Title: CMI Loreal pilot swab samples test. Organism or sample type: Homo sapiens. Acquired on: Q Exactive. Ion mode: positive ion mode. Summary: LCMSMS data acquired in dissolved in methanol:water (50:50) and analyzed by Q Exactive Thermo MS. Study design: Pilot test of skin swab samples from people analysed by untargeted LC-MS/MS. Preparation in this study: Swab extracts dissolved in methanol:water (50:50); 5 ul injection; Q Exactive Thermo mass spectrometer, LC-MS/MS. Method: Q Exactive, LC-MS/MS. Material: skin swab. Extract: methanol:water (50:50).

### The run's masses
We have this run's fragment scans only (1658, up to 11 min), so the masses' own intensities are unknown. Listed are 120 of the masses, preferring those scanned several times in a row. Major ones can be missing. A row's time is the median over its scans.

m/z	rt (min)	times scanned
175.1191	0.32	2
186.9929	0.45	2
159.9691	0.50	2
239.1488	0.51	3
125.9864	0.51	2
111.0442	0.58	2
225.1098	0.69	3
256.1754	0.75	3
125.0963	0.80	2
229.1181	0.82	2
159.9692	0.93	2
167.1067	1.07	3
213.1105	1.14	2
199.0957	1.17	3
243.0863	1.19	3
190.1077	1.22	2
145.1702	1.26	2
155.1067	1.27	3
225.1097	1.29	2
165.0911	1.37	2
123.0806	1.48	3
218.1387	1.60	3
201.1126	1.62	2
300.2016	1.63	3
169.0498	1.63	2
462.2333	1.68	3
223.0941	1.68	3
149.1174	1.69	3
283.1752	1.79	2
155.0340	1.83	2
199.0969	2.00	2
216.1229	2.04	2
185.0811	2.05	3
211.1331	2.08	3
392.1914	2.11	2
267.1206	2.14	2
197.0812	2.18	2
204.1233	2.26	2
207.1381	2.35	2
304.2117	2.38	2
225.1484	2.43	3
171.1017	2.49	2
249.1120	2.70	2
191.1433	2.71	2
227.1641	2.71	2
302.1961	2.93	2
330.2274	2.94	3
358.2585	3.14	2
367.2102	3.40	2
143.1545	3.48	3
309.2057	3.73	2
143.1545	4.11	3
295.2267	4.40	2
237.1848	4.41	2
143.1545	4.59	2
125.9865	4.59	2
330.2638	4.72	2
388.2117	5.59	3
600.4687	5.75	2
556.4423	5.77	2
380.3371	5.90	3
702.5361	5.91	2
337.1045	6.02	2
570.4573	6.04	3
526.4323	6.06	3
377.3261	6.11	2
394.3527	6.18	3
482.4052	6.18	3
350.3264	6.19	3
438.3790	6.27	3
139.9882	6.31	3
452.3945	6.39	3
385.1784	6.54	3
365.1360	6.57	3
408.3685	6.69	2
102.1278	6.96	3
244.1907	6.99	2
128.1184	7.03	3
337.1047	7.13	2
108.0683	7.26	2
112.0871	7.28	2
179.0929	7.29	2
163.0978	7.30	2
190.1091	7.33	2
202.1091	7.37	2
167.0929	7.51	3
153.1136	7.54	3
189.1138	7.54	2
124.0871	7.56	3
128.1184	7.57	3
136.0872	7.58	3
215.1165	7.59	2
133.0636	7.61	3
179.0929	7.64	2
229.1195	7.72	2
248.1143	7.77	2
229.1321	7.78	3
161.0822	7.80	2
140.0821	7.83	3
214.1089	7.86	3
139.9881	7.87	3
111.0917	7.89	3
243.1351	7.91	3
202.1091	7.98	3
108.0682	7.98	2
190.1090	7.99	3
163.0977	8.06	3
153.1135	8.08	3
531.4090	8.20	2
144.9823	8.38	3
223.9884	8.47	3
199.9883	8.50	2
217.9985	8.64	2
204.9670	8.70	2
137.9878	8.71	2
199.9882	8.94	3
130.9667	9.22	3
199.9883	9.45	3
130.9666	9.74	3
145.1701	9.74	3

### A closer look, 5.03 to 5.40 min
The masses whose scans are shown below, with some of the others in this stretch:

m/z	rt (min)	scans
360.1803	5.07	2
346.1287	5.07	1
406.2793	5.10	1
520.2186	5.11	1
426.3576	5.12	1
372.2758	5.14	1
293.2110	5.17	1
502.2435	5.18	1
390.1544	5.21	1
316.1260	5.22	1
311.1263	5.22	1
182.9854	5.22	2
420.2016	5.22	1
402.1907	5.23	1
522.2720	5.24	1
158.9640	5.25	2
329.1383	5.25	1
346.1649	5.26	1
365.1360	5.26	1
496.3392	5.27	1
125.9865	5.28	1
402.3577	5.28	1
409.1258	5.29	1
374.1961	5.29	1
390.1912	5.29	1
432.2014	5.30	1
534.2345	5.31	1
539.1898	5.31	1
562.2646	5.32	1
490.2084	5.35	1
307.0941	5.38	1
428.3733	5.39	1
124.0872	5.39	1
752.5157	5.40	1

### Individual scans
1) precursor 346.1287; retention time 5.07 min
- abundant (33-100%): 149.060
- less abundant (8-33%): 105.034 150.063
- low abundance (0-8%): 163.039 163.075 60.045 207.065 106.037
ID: Ion C18H20NO6+, likely [M+NH4]+ of C18H16O6; structure open. Estimated probability 0.99. Class: Benzene and substituted derivatives.
Annotated peaks: 149.060 C9H9O2+; 105.034 C7H5O+

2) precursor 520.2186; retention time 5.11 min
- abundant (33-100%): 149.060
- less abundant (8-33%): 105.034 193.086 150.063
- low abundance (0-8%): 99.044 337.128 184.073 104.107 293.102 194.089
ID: Ion C26H34NO10+, likely [M+NH4]+ of C26H30O10; structure open. Estimated probability 0.97. Class: Benzene and substituted derivatives.
Annotated peaks: 193.086 C11H13O3+; 149.060 C9H9O2+; 105.034 C7H5O+; 99.044 C5H7O2+
Ranked candidates for C26H30O10 [M+NH4]+: 0.23 O=C(CCC(=O)OCCOCCOC(=O)c1ccccc1)OCCOCCOC(=O)c1ccccc1 (in silico); 0.77 other

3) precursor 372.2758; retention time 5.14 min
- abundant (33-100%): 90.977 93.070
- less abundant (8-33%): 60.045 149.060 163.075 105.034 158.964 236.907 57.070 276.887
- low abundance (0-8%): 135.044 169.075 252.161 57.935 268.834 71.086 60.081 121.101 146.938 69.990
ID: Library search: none. No confident formula. Fragments with one fitting formula: 121.101 C9H13+, 93.070 C7H9+, 71.086 C5H11+, 60.081 C3H10N+, 60.045 C2H6NO+, 57.070 C4H9+.

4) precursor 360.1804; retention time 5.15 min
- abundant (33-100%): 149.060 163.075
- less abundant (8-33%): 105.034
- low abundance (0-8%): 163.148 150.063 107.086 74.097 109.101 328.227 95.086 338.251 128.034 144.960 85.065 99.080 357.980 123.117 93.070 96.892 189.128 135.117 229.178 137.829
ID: Ion formula probably C20H26NO5+. Estimated probability 0.53.
Annotated peaks: 163.148 C12H19+; 163.075 C10H11O2+; 149.060 C9H9O2+; 128.034 C5H6NO3+; 109.101 C8H13+; 107.086 C8H11+; 105.034 C7H5O+; 95.086 C7H11+; 74.097 C4H12N+

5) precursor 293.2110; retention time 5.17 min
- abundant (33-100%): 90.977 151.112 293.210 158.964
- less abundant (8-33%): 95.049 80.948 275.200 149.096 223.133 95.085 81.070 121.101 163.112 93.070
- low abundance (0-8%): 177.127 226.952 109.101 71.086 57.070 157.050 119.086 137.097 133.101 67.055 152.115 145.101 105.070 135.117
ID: The ion is C18H29O3+. A better scan would help confirm this.

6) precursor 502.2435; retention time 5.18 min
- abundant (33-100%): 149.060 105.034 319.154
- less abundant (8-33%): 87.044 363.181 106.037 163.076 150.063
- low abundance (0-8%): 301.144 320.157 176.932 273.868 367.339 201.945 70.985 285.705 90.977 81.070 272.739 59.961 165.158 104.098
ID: Ion C27H36NO8+, likely [M+NH4]+ of C27H32O8; structure open. Estimated probability 0.95.
Annotated peaks: 363.181 C20H27O6+; 319.154 C18H23O5+; 301.144 C18H21O4+; 163.076 C10H11O2+; 149.060 C9H9O2+; 105.034 C7H5O+; 87.044 C4H7O2+; 81.070 C6H9+
Ranked candidates for C27H32O8 [M+NH4]+: 0.17 O=C(CCCCCCCC(=O)OCCOC(=O)c1ccccc1)OCCOC(=O)c1ccccc1 (in silico); 0.83 other

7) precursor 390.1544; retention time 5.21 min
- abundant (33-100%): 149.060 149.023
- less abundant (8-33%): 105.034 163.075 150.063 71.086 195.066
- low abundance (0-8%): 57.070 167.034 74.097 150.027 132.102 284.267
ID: Ion formula probably C20H24NO7+. Estimated probability 0.80.
Annotated peaks: 195.066 C10H11O4+; 167.034 C8H7O4+; 163.075 C10H11O2+; 149.060 C9H9O2+; 149.023 C8H5O3+; 105.034 C7H5O+; 71.086 C5H11+; 57.070 C4H9+

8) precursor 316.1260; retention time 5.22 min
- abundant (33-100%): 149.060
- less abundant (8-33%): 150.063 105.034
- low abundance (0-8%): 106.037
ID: Tentatively Diethylene glycol dibenzoate, O=C(OCCOCCOC(=O)c1ccccc1)c1ccccc1 (C18H18O5, [M+H]+). The selected precursor is its M+1 isotope peak. Estimated probability 0.61.

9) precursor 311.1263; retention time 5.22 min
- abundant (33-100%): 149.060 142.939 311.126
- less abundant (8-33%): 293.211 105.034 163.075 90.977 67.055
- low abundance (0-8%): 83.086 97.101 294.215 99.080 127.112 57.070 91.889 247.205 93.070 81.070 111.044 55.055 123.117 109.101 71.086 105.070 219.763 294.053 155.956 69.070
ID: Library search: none. No confident formula. Fragments with one fitting formula: 127.112 C8H15O+, 123.117 C9H15+, 111.044 C6H7O2+, 99.080 C6H11O+, 97.101 C7H13+, 93.070 C7H9+, 83.086 C6H11+, 81.070 C6H9+, 67.055 C5H7+, 57.070 C4H9+, 55.055 C4H7+.

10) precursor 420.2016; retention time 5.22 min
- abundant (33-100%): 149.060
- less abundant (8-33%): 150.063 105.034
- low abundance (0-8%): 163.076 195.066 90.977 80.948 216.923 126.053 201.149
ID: [M+NH4]+ of C22H26O7, probably 2-[2-[2-(2-benzoyloxyethoxy)ethoxy]ethoxy]ethyl benzoate, O=C(OCCOCCOCCOCCOC(=O)c1ccccc1)c1ccccc1. Estimated probability 0.76. Class: Benzene and substituted derivatives.
Annotated peaks: 163.076 C10H11O2+; 149.060 C9H9O2+ (piece *CCOC(=O)c1ccccc1); 105.034 C7H5O+ benzoyl
Ranked candidates for C22H26O7 [M+NH4]+: 0.76 2-[2-[2-(2-benzoyloxyethoxy)ethoxy]ethoxy]ethyl benzoate, O=C(OCCOCCOCCOCCOC(=O)c1ccccc1)c1ccccc1; 0.24 other

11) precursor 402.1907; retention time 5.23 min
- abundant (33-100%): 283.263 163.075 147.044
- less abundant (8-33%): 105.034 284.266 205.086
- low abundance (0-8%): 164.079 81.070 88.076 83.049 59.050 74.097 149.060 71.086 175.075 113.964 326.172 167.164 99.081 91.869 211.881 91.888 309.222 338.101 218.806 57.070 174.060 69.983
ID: Ion C22H28NO6+, likely [M+NH4]+ of C22H24O6; structure open. Estimated probability 0.93.
Annotated peaks: 205.086 C12H13O3+; 163.075 C10H11O2+; 149.060 C9H9O2+; 147.044 C9H7O2+; 105.034 C7H5O+; 83.049 C5H7O+; 81.070 C6H9+; 71.086 C5H11+; 59.050 C3H7O+

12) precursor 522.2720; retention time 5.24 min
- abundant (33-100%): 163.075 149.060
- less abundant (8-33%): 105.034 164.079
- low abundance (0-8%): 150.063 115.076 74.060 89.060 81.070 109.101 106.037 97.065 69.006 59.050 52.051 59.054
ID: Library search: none. No confident formula. Fragments with one fitting formula: 115.076 C6H11O2+, 74.060 C3H8NO+.

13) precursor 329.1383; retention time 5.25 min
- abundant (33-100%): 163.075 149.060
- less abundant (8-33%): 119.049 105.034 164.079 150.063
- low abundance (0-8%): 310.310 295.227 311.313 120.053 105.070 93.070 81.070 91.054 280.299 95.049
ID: The ion is C19H21O5+. Estimated probability 1.00. Class: Benzene and substituted derivatives.
Annotated peaks: 163.075 C10H11O2+; 149.060 C9H9O2+; 119.049 C8H7O+; 105.034 C7H5O+

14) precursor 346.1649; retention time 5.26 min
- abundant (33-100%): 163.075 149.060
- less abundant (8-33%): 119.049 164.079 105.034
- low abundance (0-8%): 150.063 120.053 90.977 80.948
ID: [M+NH4]+ of C19H20O5; a weak lead is 2-(2-benzoyloxyethoxy)ethyl 4-methylbenzoate, Cc1ccc(C(=O)OCCOCCOC(=O)c2ccccc2)cc1 or something close to it. Estimated probability 0.51. Class: Benzene and substituted derivatives.
Annotated peaks: 163.075 C10H11O2+; 149.060 C9H9O2+; 119.049 C8H7O+; 105.034 C7H5O+
Ranked candidates for C19H20O5 [M+NH4]+: 0.39 2-(2-benzoyloxyethoxy)ethyl 4-methylbenzoate, Cc1ccc(C(=O)OCCOCCOC(=O)c2ccccc2)cc1; 0.04 Cc1cccc(C(=O)OCCOCCOC(=O)c2ccccc2)c1 (in silico); 0.57 other

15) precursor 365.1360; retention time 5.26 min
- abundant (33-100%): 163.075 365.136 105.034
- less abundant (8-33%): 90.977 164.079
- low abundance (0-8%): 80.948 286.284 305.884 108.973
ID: [M+Na]+ of C20H22O5, probably Di(propylene glycol) dibenzoate, CC(COCC(C)OC(=O)c1ccccc1)OC(=O)c1ccccc1. Estimated probability 0.76.
Annotated peaks: 365.136 C20H22NaO5+ (precursor); 163.075 C10H11O2+ (piece *CC(C)OC(=O)c1ccccc1); 105.034 C7H5O+ benzoyl
Ranked candidates for C20H22O5 [M+Na]+: 0.76 Di(propylene glycol) dibenzoate, CC(COCC(C)OC(=O)c1ccccc1)OC(=O)c1ccccc1; 0.24 other

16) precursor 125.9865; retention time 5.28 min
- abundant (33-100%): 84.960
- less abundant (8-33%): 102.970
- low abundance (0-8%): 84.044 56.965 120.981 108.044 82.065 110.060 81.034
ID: Reads as calcium adduct ion (CaC3H4NO2+). Estimated probability 0.65.

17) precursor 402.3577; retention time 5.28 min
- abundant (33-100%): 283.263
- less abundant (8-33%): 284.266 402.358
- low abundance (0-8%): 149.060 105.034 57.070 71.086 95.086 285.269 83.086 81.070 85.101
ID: [M]+ of C23H48NO4; a weak lead is 2-hexadecanoyloxyethyl-bis(2-hydroxyethyl)-methylazanium, CCCCCCCCCCCCCCCC(=O)OCC[N+](C)(CCO)CCO or something close to it. Estimated probability 0.70.
Annotated peaks: 402.358 C23H48NO4+ (precursor); 283.263 C18H35O2+

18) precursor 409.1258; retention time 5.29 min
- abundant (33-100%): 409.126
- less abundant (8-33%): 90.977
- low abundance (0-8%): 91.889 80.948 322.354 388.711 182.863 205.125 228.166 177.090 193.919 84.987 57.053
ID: The ion is C21H22NaO7+. This ion alone may not settle the call.

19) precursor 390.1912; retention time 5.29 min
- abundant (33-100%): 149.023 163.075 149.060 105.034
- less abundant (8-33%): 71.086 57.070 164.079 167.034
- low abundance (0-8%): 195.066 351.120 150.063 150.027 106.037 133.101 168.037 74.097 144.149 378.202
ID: The ion is C21H28NO6+. Estimated probability 1.00. Class: Benzene and substituted derivatives.
Annotated peaks: 195.066 C10H11O4+; 167.034 C8H7O4+; 163.075 C10H11O2+; 149.060 C9H9O2+; 149.023 C8H5O3+; 105.034 C7H5O+; 71.086 C5H11+; 57.070 C4H9+

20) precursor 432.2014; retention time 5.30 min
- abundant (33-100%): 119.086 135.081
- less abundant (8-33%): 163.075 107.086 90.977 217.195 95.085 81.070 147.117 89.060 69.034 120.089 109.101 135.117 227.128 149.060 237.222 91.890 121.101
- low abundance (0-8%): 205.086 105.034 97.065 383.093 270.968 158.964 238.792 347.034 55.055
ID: Ion formula probably C23H30NO7+. Estimated probability 0.60.
Annotated peaks: 227.128 C12H19O4+; 217.195 C16H25+; 205.086 C12H13O3+; 163.075 C10H11O2+; 149.060 C9H9O2+; 147.117 C11H15+; 135.117 C10H15+; 135.081 C9H11O+; 121.101 C9H13+; 119.086 C9H11+; 109.101 C8H13+; 107.086 C8H11+; 105.034 C7H5O+; 97.065 C6H9O+; 95.085 C7H11+; 89.060 C4H9O2+; 81.070 C6H9+; 69.034 C4H5O+; 55.055 C4H7+

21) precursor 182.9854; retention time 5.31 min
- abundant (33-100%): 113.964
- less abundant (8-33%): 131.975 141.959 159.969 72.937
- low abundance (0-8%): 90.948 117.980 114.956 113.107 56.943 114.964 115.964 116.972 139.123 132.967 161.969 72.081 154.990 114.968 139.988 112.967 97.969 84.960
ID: Likely inorganic or metal-containing ion. Estimated probability 0.80.

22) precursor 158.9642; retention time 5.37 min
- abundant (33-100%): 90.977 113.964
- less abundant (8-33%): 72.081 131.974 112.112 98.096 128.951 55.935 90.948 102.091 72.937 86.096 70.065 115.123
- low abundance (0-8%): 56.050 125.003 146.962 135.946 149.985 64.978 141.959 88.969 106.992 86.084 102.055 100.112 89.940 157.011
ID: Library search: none. No confident formula.

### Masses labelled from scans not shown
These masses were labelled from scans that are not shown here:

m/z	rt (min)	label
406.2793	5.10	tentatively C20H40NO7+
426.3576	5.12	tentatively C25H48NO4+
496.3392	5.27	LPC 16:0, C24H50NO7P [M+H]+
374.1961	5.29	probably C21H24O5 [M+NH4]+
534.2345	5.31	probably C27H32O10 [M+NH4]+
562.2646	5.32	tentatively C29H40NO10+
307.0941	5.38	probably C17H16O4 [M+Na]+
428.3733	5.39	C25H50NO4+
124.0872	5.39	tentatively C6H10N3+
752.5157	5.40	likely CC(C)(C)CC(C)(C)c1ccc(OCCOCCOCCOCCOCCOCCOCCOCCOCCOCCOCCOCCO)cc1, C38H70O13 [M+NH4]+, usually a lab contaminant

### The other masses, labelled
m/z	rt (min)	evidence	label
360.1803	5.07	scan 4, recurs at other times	tentatively C20H26NO5+ (perhaps background, or a peak's tail)
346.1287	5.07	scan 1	probably C18H16O6 [M+NH4]+
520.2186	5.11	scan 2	probably C26H30O10 [M+NH4]+
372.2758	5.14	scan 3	no label
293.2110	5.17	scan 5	probably C18H29O3+
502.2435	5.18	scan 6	probably C27H32O8 [M+NH4]+
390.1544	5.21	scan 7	tentatively C20H24NO7+
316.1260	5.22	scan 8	perhaps an isotope peak of C18H19O5+
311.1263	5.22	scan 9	no label
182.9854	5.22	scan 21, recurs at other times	probably an inorganic or metal-containing ion (perhaps background, or a peak's tail)
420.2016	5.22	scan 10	likely 2-[2-[2-(2-benzoyloxyethoxy)ethoxy]ethoxy]ethyl benzoate, C22H26O7 [M+NH4]+, usually a lab contaminant
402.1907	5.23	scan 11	probably C22H24O6 [M+NH4]+
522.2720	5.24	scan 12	no label
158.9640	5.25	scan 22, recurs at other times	no label (perhaps background, or a peak's tail)
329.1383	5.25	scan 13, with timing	probably [M+H]+ of the molecule that gives 346.1649 (tentatively 2-(2-benzoyloxyethoxy)ethyl 4-methylbenzoate or an isomer), usually a lab contaminant
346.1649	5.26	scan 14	tentatively 2-(2-benzoyloxyethoxy)ethyl 4-methylbenzoate or an isomer, C19H20O5 [M+NH4]+, usually a lab contaminant
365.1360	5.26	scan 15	likely Di(propylene glycol) dibenzoate, C20H22O5 [M+Na]+, usually a lab contaminant
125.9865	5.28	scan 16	probably a calcium adduct ion
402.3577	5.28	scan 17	tentatively 2-hexadecanoyloxyethyl-bis(2-hydroxyethyl)-methylazanium or an isomer, C23H48NO4 [M]+, usually a lab contaminant
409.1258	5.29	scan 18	probably C21H22NaO7+
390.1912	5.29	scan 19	C21H28NO6+
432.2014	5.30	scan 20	tentatively C23H30NO7+
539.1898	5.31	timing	probably [M+Na]+ of the molecule that gives 534.2345 (C27H32O10)
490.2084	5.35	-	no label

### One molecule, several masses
- At 5.26 min, 2 masses probably come from one molecule, tentatively 2-(2-benzoyloxyethoxy)ethyl 4-methylbenzoate or an isomer (C19H20O5), usually a lab contaminant: 346.1649 [M+NH4]+ and 329.1383 [M+H]+.
- At 5.31 min, 2 masses probably come from one molecule, C27H32O10: 534.2345 [M+NH4]+ and 539.1898 [M+Na]+.